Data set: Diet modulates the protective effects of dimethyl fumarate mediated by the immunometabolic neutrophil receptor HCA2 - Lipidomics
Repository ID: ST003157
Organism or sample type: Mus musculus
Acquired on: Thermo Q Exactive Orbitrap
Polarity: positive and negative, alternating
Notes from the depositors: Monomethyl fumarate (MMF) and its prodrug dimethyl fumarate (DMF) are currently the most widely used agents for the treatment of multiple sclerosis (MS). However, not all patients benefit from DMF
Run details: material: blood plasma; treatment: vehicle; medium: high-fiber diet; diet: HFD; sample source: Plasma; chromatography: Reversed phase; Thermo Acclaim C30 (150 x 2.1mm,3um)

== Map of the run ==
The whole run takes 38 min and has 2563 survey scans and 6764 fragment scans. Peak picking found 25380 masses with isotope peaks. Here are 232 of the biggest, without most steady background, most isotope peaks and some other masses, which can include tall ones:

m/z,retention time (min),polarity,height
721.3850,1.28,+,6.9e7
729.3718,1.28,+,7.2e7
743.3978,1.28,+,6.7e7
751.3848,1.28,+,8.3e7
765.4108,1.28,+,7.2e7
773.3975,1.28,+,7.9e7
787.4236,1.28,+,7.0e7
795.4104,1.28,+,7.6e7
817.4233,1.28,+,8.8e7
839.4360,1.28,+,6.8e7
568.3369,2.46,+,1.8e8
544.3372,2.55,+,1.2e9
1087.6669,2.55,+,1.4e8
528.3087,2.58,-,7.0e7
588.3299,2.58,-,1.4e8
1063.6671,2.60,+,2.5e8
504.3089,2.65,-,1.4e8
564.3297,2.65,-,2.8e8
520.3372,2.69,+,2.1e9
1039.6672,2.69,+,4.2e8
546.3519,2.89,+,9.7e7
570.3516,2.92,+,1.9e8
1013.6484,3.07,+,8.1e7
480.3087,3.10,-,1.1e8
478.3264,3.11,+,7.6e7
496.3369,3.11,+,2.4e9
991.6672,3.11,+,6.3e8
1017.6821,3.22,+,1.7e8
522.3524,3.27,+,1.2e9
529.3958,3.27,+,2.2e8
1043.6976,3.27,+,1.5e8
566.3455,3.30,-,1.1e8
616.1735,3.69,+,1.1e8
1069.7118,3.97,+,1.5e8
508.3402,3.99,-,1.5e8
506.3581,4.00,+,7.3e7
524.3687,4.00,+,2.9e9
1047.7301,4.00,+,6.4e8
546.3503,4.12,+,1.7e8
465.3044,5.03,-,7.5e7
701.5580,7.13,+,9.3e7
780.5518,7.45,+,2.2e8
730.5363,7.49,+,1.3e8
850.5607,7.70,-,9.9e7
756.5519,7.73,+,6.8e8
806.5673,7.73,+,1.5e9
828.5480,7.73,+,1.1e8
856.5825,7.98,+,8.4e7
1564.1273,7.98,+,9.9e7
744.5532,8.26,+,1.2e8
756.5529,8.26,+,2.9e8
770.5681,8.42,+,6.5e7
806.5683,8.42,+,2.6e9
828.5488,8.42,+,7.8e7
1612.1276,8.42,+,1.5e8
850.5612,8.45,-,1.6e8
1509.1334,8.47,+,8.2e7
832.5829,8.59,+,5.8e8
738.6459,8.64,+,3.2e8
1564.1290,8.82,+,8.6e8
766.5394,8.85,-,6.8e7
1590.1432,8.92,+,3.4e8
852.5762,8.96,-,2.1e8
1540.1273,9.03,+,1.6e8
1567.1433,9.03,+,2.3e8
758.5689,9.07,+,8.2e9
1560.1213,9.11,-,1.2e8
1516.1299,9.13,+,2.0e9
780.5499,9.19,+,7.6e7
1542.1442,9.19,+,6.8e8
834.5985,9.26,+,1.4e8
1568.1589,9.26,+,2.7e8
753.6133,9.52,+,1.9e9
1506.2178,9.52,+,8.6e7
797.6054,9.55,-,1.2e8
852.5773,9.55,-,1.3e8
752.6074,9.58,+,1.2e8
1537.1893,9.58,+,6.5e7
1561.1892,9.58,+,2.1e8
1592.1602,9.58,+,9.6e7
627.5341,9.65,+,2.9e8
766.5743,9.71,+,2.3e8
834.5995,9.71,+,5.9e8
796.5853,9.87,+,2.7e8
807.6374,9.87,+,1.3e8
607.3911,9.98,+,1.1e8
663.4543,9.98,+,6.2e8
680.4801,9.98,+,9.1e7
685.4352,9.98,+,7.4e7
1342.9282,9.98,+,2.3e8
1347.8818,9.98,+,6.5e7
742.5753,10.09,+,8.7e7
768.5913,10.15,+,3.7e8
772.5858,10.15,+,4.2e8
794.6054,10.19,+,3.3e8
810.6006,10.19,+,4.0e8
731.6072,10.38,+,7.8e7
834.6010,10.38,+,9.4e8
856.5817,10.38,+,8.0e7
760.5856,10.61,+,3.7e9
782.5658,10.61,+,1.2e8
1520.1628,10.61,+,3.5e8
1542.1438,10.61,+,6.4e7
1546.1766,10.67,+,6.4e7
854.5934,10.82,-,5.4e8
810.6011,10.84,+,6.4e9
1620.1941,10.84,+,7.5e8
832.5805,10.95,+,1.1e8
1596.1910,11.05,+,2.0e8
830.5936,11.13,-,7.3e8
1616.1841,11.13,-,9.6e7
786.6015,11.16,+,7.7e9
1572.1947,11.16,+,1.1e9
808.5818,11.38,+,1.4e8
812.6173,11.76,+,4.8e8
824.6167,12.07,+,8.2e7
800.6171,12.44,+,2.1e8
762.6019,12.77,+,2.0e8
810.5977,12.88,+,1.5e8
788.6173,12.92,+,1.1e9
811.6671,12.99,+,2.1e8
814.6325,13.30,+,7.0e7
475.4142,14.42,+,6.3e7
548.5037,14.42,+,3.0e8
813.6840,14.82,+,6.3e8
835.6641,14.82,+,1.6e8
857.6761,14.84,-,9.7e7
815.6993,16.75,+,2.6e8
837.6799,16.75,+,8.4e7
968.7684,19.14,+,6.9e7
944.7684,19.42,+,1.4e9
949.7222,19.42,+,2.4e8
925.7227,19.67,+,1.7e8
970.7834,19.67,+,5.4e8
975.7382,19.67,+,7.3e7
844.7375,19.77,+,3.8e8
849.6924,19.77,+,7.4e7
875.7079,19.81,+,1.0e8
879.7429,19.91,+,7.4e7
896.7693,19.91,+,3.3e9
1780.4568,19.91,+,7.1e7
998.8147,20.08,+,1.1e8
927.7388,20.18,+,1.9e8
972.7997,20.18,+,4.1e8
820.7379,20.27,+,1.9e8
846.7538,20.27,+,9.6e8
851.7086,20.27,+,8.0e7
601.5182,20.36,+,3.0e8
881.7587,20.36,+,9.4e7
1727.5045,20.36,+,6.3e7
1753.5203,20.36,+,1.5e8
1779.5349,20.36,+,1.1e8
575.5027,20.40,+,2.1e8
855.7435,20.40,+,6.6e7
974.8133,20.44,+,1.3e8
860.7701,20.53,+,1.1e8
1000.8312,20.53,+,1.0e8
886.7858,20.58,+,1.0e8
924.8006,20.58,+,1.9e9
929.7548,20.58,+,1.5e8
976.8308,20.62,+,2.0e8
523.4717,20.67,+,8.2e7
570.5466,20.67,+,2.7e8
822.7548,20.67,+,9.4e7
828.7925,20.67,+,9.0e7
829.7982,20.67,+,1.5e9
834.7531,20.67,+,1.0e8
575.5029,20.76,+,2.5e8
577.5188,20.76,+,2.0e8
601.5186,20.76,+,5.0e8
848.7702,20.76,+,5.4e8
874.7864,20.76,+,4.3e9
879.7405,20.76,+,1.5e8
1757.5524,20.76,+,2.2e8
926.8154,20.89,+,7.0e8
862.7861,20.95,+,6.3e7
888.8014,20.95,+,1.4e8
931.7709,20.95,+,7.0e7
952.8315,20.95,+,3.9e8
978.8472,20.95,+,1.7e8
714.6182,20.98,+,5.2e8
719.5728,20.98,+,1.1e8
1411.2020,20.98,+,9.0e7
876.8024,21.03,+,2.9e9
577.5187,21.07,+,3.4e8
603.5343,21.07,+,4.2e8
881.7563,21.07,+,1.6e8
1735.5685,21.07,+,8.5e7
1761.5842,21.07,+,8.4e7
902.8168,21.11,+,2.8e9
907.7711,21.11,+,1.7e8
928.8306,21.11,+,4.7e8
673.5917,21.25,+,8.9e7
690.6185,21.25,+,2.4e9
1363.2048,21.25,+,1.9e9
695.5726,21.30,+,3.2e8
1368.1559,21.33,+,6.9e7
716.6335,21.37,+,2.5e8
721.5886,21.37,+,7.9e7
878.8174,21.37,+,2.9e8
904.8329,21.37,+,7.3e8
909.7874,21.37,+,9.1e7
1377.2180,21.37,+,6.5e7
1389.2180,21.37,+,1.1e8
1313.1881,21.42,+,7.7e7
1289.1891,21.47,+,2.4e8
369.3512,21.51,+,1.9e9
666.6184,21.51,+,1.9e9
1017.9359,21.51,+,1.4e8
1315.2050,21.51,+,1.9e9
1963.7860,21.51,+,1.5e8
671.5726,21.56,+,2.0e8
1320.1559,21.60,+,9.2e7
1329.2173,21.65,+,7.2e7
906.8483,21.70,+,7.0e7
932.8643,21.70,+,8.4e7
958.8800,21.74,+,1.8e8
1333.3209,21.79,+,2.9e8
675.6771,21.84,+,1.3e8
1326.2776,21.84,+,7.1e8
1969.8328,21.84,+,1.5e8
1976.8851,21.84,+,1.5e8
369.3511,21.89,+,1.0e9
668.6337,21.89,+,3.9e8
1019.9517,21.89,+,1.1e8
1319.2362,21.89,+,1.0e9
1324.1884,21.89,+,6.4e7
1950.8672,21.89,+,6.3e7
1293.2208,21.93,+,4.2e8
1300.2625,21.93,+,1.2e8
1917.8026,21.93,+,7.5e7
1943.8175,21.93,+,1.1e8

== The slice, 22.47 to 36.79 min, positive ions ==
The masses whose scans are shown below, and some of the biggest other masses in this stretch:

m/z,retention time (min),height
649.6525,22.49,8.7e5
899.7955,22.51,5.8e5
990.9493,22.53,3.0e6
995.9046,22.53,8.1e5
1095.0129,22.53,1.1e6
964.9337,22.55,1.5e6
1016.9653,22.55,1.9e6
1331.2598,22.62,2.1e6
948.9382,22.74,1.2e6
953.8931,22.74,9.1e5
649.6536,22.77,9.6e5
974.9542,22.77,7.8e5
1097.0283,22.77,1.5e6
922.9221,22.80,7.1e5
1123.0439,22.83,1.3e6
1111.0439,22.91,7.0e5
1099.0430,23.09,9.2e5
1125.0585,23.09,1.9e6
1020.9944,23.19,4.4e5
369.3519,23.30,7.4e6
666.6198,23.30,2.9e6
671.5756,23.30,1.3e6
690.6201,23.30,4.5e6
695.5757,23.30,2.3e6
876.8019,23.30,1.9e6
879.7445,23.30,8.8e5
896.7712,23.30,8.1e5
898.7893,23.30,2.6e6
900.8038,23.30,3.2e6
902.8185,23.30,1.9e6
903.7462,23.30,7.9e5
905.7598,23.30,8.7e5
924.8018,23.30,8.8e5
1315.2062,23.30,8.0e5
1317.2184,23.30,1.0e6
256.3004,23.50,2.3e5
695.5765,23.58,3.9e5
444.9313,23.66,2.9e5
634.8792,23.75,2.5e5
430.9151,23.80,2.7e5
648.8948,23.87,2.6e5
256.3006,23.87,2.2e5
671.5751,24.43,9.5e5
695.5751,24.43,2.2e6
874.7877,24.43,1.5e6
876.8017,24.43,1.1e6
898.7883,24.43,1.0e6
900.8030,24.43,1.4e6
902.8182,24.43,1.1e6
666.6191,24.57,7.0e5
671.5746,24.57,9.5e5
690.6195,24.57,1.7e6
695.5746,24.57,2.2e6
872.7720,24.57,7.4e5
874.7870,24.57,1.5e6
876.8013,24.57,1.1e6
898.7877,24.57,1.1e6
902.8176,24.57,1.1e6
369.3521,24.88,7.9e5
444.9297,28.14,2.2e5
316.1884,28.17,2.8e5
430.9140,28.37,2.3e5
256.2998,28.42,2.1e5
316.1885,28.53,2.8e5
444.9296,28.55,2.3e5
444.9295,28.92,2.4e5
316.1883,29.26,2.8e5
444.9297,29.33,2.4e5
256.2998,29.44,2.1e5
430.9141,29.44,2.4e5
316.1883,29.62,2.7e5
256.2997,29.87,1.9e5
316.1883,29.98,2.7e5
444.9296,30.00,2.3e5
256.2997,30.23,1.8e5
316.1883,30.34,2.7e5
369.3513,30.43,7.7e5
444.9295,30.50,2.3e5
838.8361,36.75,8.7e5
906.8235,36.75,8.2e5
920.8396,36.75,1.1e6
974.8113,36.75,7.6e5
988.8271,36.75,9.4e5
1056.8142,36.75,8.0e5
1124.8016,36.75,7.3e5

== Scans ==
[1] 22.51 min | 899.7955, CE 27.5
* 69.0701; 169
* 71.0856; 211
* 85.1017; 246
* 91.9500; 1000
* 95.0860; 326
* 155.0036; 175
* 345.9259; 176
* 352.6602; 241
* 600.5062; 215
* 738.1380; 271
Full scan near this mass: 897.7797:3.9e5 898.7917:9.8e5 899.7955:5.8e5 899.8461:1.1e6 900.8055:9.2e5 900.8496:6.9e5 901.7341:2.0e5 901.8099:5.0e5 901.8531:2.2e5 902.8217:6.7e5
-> Tentative composition C57H104NO6+. The selected precursor is its M+1 isotope peak. The spectrum may be mixed.

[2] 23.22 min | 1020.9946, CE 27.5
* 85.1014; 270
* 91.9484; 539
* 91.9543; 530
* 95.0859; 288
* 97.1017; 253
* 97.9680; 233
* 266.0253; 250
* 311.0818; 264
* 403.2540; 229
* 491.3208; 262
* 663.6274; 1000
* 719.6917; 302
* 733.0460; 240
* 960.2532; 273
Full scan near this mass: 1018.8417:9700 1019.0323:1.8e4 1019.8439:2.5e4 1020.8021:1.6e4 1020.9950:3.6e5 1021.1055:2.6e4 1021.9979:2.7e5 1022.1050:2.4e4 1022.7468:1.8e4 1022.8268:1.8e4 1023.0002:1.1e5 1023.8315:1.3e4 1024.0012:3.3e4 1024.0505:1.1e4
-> Precursor ion composition C65H130NO6+; no structure assigned.
Peaks:
  719.6917 = C47H91O4+
  663.6274 = C43H83O4+
  97.1017 = C7H13+
  95.0859 = C7H11+
  85.1014 = C6H13+

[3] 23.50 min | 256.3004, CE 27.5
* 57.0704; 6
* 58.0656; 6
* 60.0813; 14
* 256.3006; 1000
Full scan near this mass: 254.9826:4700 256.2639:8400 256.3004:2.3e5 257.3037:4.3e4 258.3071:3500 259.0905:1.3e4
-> Likely Trimethyltetradecylammonium, CCCCCCCCCCCCCC[N+](C)(C)C or a close isomer (C17H38N, [M]+). Estimated probability 0.79. Likely class: Organonitrogen compounds.
Peaks:
  256.3006 = C17H38N+ (precursor)
  60.0813 = C3H10N+
  58.0656 = C3H8N+
  57.0704 = C4H9+
Structure candidates for C17H38N [M]+, most likely first:
  Trimethyltetradecylammonium, CCCCCCCCCCCCCC[N+](C)(C)C 0.47
  something else 0.53

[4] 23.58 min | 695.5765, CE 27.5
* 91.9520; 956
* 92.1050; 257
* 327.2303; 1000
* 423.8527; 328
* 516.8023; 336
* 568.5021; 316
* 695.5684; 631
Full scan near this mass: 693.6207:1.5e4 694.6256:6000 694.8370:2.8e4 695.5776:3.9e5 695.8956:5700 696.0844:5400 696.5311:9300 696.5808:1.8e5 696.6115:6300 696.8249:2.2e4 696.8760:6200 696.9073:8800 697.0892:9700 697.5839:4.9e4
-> Reads as inorganic or metal-containing ion. Estimated probability 0.65.

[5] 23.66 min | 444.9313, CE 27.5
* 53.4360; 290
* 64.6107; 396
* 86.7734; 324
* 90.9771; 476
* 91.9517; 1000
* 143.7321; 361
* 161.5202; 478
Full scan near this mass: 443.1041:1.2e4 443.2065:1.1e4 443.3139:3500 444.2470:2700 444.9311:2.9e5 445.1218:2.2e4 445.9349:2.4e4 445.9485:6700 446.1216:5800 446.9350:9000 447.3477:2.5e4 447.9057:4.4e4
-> Reads as inorganic or metal-containing ion. This scan alone may not settle the call. Estimated probability 0.78.

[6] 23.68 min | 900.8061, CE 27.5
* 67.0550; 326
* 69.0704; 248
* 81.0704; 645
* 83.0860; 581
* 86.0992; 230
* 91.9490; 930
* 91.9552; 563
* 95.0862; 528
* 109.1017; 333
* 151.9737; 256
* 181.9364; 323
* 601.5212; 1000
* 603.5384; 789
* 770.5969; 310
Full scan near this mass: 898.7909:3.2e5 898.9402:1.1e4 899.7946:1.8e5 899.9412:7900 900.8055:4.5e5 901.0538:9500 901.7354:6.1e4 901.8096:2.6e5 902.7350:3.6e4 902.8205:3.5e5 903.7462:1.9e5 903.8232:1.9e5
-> Composition C57H106NO6+; not identified further. Estimated probability 0.92. Likely class: Glycerolipids. This scan alone may not settle the call.
Peaks:
  603.5384 = C39H71O4+
  601.5212 = C39H69O4+
  109.1017 = C8H13+
  95.0862 = C7H11+
  83.0860 = C6H11+
  81.0704 = C6H9+
  69.0704 = C5H9+
  67.0550 = C5H7+

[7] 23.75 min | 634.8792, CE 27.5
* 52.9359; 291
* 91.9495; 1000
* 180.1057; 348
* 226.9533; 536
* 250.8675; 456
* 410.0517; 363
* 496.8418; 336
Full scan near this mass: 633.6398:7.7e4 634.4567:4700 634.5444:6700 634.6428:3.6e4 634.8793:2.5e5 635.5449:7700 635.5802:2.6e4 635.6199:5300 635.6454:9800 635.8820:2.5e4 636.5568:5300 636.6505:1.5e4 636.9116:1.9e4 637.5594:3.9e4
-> Reads as salt cluster ion. Estimated probability 0.65.

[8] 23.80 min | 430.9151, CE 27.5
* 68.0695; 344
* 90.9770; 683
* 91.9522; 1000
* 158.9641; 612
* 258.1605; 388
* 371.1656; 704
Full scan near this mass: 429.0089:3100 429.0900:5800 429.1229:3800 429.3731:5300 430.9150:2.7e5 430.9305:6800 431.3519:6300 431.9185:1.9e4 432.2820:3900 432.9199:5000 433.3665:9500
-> Reads as salt cluster ion. Estimated probability 0.80.

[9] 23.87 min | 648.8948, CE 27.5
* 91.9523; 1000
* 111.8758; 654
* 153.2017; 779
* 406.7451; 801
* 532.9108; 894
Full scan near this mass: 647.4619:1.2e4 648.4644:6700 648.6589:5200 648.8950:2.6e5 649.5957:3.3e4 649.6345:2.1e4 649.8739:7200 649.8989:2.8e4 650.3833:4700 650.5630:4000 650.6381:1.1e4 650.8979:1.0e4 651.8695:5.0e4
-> Reads as inorganic or metal-containing ion. Estimated probability 0.65.

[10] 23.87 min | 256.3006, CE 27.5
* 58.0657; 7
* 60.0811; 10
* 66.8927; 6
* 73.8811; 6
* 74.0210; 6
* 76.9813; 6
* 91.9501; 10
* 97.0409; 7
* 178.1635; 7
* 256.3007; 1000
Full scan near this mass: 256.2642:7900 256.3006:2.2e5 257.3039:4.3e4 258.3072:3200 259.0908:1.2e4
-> Tentative composition C17H38N+.

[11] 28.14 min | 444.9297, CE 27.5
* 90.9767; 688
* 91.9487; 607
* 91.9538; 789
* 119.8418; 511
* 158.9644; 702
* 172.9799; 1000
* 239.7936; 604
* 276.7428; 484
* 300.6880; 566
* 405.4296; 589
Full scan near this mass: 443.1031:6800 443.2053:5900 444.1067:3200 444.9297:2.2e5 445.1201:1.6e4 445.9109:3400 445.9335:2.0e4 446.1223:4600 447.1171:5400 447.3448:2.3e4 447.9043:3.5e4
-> Reads as inorganic or metal-containing ion. Estimated probability 0.80.

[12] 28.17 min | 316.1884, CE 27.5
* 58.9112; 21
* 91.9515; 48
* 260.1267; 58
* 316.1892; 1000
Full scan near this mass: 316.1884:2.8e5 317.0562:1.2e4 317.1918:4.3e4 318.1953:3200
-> Tentative composition C17H27NNaO3+.

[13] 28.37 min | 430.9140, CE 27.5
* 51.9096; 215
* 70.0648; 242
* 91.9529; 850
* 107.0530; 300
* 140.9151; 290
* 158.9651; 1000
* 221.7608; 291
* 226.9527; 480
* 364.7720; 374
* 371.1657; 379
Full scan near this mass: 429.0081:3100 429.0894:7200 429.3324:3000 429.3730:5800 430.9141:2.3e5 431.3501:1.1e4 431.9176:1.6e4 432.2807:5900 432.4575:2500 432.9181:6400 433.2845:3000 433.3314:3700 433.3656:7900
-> Reads as salt cluster ion. Estimated probability 0.80.

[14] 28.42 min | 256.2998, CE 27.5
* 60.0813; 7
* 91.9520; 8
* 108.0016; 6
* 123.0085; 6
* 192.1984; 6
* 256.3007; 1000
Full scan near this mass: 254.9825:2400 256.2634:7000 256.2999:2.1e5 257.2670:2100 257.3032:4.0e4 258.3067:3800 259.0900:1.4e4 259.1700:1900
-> Composition C17H38N+; not identified further.

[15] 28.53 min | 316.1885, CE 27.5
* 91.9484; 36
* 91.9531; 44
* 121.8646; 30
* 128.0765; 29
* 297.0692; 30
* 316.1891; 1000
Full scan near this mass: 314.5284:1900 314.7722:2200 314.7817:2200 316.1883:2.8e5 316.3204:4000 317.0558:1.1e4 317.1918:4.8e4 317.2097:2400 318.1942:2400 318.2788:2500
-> Tentative composition C17H27NNaO3+. This scan alone may not settle the call.

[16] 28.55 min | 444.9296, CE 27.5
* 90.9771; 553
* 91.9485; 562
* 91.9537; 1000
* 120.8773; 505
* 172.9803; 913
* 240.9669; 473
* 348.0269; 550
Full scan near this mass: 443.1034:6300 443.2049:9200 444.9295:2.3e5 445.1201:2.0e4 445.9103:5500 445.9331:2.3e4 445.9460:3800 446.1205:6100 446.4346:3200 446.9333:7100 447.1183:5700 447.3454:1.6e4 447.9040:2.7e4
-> Reads as inorganic or metal-containing ion. Estimated probability 0.80.

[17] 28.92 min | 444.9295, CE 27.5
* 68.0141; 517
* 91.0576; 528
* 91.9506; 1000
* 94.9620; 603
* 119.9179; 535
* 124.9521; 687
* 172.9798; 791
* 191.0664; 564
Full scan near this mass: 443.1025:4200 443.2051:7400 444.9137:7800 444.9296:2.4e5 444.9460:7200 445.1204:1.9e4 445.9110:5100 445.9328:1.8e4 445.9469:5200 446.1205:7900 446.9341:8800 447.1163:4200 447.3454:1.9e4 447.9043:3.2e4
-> Reads as inorganic or metal-containing ion. Estimated probability 0.65.

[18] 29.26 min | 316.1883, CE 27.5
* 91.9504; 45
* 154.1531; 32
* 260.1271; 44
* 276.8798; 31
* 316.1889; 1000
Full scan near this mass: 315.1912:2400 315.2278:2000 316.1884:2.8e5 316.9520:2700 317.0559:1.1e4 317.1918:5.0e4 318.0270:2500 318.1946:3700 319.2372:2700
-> Tentative composition C17H27NNaO3+. This scan alone may not settle the call.

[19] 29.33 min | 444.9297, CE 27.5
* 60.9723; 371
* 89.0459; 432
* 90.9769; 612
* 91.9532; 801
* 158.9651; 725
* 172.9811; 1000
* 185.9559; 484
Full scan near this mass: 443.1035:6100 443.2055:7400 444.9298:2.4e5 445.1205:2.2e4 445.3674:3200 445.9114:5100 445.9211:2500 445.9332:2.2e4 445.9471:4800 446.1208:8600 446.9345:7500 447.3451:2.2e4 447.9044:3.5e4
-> Reads as inorganic or metal-containing ion. Estimated probability 0.80.

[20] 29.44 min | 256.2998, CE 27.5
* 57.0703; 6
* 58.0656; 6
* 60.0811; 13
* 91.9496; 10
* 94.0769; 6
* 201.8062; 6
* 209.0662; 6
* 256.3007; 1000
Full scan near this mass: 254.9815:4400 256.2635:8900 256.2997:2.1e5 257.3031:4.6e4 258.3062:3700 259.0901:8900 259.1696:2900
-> Likely Trimethyltetradecylammonium, CCCCCCCCCCCCCC[N+](C)(C)C or a close isomer (C17H38N, [M]+).

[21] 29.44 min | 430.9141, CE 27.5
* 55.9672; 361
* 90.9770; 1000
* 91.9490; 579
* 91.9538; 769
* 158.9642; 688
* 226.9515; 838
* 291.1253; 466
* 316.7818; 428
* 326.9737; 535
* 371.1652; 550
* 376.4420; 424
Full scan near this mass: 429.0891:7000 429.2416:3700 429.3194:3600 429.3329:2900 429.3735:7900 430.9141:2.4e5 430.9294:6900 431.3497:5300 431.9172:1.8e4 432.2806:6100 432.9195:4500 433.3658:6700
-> Reads as salt cluster ion. This scan alone may not settle the call. Estimated probability 0.92.

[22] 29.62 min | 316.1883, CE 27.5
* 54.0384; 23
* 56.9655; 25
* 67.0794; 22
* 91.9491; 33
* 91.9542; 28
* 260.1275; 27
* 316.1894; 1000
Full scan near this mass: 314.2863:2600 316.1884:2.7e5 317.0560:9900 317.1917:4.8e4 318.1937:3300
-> Tentative composition C17H27NNaO3+. This scan alone may not settle the call.

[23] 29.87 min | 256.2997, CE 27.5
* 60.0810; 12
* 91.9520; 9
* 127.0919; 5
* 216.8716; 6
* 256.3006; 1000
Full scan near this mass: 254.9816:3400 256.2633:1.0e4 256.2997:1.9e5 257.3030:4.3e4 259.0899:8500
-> Composition C17H38N+; not identified further.

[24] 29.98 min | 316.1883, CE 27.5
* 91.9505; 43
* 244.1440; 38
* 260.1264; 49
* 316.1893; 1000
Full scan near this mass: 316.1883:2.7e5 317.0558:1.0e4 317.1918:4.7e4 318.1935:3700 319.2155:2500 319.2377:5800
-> Tentative composition C17H27NNaO3+. This scan alone may not settle the call. Estimated probability 0.80.
Peaks:
  316.1893 = C17H27NNaO3+ (precursor)
  260.1264 = C13H19NNaO3+

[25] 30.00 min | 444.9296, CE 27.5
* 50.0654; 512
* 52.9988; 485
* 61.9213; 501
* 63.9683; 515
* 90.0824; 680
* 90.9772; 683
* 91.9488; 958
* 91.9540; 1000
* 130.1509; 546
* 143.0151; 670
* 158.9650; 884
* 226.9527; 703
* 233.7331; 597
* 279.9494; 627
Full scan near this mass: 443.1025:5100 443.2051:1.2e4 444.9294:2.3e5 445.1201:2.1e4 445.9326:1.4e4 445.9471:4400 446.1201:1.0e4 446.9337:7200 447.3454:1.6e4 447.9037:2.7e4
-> Reads as inorganic or metal-containing ion. Estimated probability 0.65.

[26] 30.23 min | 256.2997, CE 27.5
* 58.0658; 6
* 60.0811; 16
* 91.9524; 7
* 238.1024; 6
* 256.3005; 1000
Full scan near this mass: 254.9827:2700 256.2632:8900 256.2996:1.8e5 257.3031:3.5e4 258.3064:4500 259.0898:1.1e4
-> Likely Trimethyltetradecylammonium, CCCCCCCCCCCCCC[N+](C)(C)C or a close isomer (C17H38N, [M]+). Estimated probability 0.80. Likely class: Organonitrogen compounds.
Peaks:
  256.3005 = C17H38N+ (precursor)
  60.0811 = C3H10N+
  58.0658 = C3H8N+
Structure candidates for C17H38N [M]+, most likely first:
  Trimethyltetradecylammonium, CCCCCCCCCCCCCC[N+](C)(C)C 0.46
  something else 0.54

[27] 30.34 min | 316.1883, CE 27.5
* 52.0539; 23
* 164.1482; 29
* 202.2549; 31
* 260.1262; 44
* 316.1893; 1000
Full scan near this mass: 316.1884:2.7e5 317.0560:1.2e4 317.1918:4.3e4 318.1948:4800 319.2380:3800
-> Tentative composition C17H27NNaO3+.

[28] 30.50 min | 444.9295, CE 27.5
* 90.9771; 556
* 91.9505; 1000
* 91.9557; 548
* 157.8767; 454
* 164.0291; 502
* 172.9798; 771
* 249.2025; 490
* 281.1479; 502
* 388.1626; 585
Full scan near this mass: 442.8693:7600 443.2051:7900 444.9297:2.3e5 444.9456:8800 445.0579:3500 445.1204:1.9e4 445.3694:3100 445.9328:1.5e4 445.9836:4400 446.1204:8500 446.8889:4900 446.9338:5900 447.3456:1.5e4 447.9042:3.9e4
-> Reads as inorganic or metal-containing ion. This scan alone may not settle the call. Estimated probability 0.78.

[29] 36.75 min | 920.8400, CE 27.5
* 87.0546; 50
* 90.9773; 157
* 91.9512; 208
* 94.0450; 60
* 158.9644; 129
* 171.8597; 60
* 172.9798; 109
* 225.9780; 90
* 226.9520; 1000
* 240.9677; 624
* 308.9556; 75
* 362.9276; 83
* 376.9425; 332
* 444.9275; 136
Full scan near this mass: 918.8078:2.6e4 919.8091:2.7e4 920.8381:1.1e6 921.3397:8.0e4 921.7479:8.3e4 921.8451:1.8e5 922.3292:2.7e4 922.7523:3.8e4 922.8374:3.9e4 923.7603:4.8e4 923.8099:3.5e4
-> Probably not a sample metabolite as such: salt cluster ion, C14H15O26Na14+. Estimated probability 0.66.

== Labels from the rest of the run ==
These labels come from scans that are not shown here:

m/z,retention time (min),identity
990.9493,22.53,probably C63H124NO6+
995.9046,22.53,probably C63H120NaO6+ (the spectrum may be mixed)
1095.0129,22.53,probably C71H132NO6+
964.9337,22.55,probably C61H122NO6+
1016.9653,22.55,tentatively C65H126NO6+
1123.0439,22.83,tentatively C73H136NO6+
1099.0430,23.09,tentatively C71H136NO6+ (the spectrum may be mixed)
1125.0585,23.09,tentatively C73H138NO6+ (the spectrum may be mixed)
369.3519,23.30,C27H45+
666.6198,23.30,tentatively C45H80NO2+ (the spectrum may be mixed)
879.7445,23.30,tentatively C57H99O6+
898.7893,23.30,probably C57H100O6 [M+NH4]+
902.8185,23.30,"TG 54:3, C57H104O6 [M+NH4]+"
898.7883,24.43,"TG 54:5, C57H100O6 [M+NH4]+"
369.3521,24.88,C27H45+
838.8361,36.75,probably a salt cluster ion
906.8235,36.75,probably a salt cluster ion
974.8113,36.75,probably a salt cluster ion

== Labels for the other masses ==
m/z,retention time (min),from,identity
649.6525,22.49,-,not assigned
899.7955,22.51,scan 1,perhaps an isotope peak of C57H104NO6+
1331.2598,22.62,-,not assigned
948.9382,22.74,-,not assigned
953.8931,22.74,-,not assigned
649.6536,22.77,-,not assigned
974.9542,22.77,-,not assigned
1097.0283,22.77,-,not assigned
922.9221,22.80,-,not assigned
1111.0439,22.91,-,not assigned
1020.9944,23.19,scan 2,C65H130NO6+
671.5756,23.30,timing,probably [M+Na]+ of the molecule that gives 666.6198 (tentatively C45H76O2)
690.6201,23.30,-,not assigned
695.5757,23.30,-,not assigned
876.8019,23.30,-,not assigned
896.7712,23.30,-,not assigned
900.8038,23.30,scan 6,probably C57H106NO6+
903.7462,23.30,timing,probably [M+Na]+ of the molecule that gives 898.7893 (C57H100O6)
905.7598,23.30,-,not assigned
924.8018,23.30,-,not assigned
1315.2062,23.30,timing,probably [2M+NH4]+ of the molecule that gives 666.6198 (tentatively C45H76O2)
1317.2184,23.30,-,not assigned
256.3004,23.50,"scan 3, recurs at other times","likely Trimethyltetradecylammonium or an isomer, C17H38N [M]+, usually a lab contaminant (perhaps background, or a peak's tail)"
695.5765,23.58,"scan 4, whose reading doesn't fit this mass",not assigned
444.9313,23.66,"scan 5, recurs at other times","probably an inorganic or metal-containing ion (perhaps background, or a peak's tail)"
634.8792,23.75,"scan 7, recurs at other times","probably a salt cluster ion (perhaps background, or a peak's tail)"
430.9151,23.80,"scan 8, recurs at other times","probably a salt cluster ion (perhaps background, or a peak's tail)"
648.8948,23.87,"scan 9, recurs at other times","probably an inorganic or metal-containing ion (perhaps background, or a peak's tail)"
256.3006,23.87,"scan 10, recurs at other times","tentatively C17H38N+ (perhaps background, or a peak's tail)"
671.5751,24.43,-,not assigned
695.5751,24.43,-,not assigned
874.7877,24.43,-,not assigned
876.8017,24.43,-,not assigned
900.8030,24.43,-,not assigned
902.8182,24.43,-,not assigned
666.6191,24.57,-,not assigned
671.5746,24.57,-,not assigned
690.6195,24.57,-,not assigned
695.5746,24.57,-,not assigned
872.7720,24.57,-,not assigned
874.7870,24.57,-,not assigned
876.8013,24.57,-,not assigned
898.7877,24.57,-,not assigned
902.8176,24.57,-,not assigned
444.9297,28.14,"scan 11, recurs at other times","probably an inorganic or metal-containing ion (perhaps background, or a peak's tail)"
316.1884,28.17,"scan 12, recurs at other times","tentatively C17H27NNaO3+ (perhaps background, or a peak's tail)"
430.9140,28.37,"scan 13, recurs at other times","probably a salt cluster ion (perhaps background, or a peak's tail)"
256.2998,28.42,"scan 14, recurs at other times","probably C17H38N+ (perhaps background, or a peak's tail)"
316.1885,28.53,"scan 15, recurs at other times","tentatively C17H27NNaO3+ (perhaps background, or a peak's tail)"
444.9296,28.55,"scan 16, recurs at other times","probably an inorganic or metal-containing ion (perhaps background, or a peak's tail)"
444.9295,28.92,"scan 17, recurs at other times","probably an inorganic or metal-containing ion (perhaps background, or a peak's tail)"
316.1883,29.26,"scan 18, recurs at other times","tentatively C17H27NNaO3+ (perhaps background, or a peak's tail)"
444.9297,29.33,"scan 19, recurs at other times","probably an inorganic or metal-containing ion (perhaps background, or a peak's tail)"
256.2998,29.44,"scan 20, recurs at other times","likely Trimethyltetradecylammonium or an isomer, C17H38N [M]+, usually a lab contaminant (perhaps background, or a peak's tail)"
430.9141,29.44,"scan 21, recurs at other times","probably a salt cluster ion (perhaps background, or a peak's tail)"
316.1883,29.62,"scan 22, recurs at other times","tentatively C17H27NNaO3+ (perhaps background, or a peak's tail)"
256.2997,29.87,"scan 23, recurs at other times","probably C17H38N+ (perhaps background, or a peak's tail)"
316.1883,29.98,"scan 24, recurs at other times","tentatively C17H27NNaO3+ (perhaps background, or a peak's tail)"
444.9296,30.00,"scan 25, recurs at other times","probably an inorganic or metal-containing ion (perhaps background, or a peak's tail)"
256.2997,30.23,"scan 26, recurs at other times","likely Trimethyltetradecylammonium or an isomer, C17H38N [M]+, usually a lab contaminant (perhaps background, or a peak's tail)"
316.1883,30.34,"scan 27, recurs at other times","tentatively C17H27NNaO3+ (perhaps background, or a peak's tail)"
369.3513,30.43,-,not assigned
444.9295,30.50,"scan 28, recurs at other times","probably an inorganic or metal-containing ion (perhaps background, or a peak's tail)"
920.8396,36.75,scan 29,probably a salt cluster ion
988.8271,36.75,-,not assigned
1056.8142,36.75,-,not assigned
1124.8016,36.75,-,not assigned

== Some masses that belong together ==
- At 23.30 min, 2 masses probably come from one molecule, C57H100O6: 898.7893 [M+NH4]+ and 903.7462 [M+Na]+.
- At 23.30 min, 3 masses probably come from one molecule, C45H76O2: 666.6198 [M+NH4]+, 671.5756 [M+Na]+ and 1315.2062 [2M+NH4]+.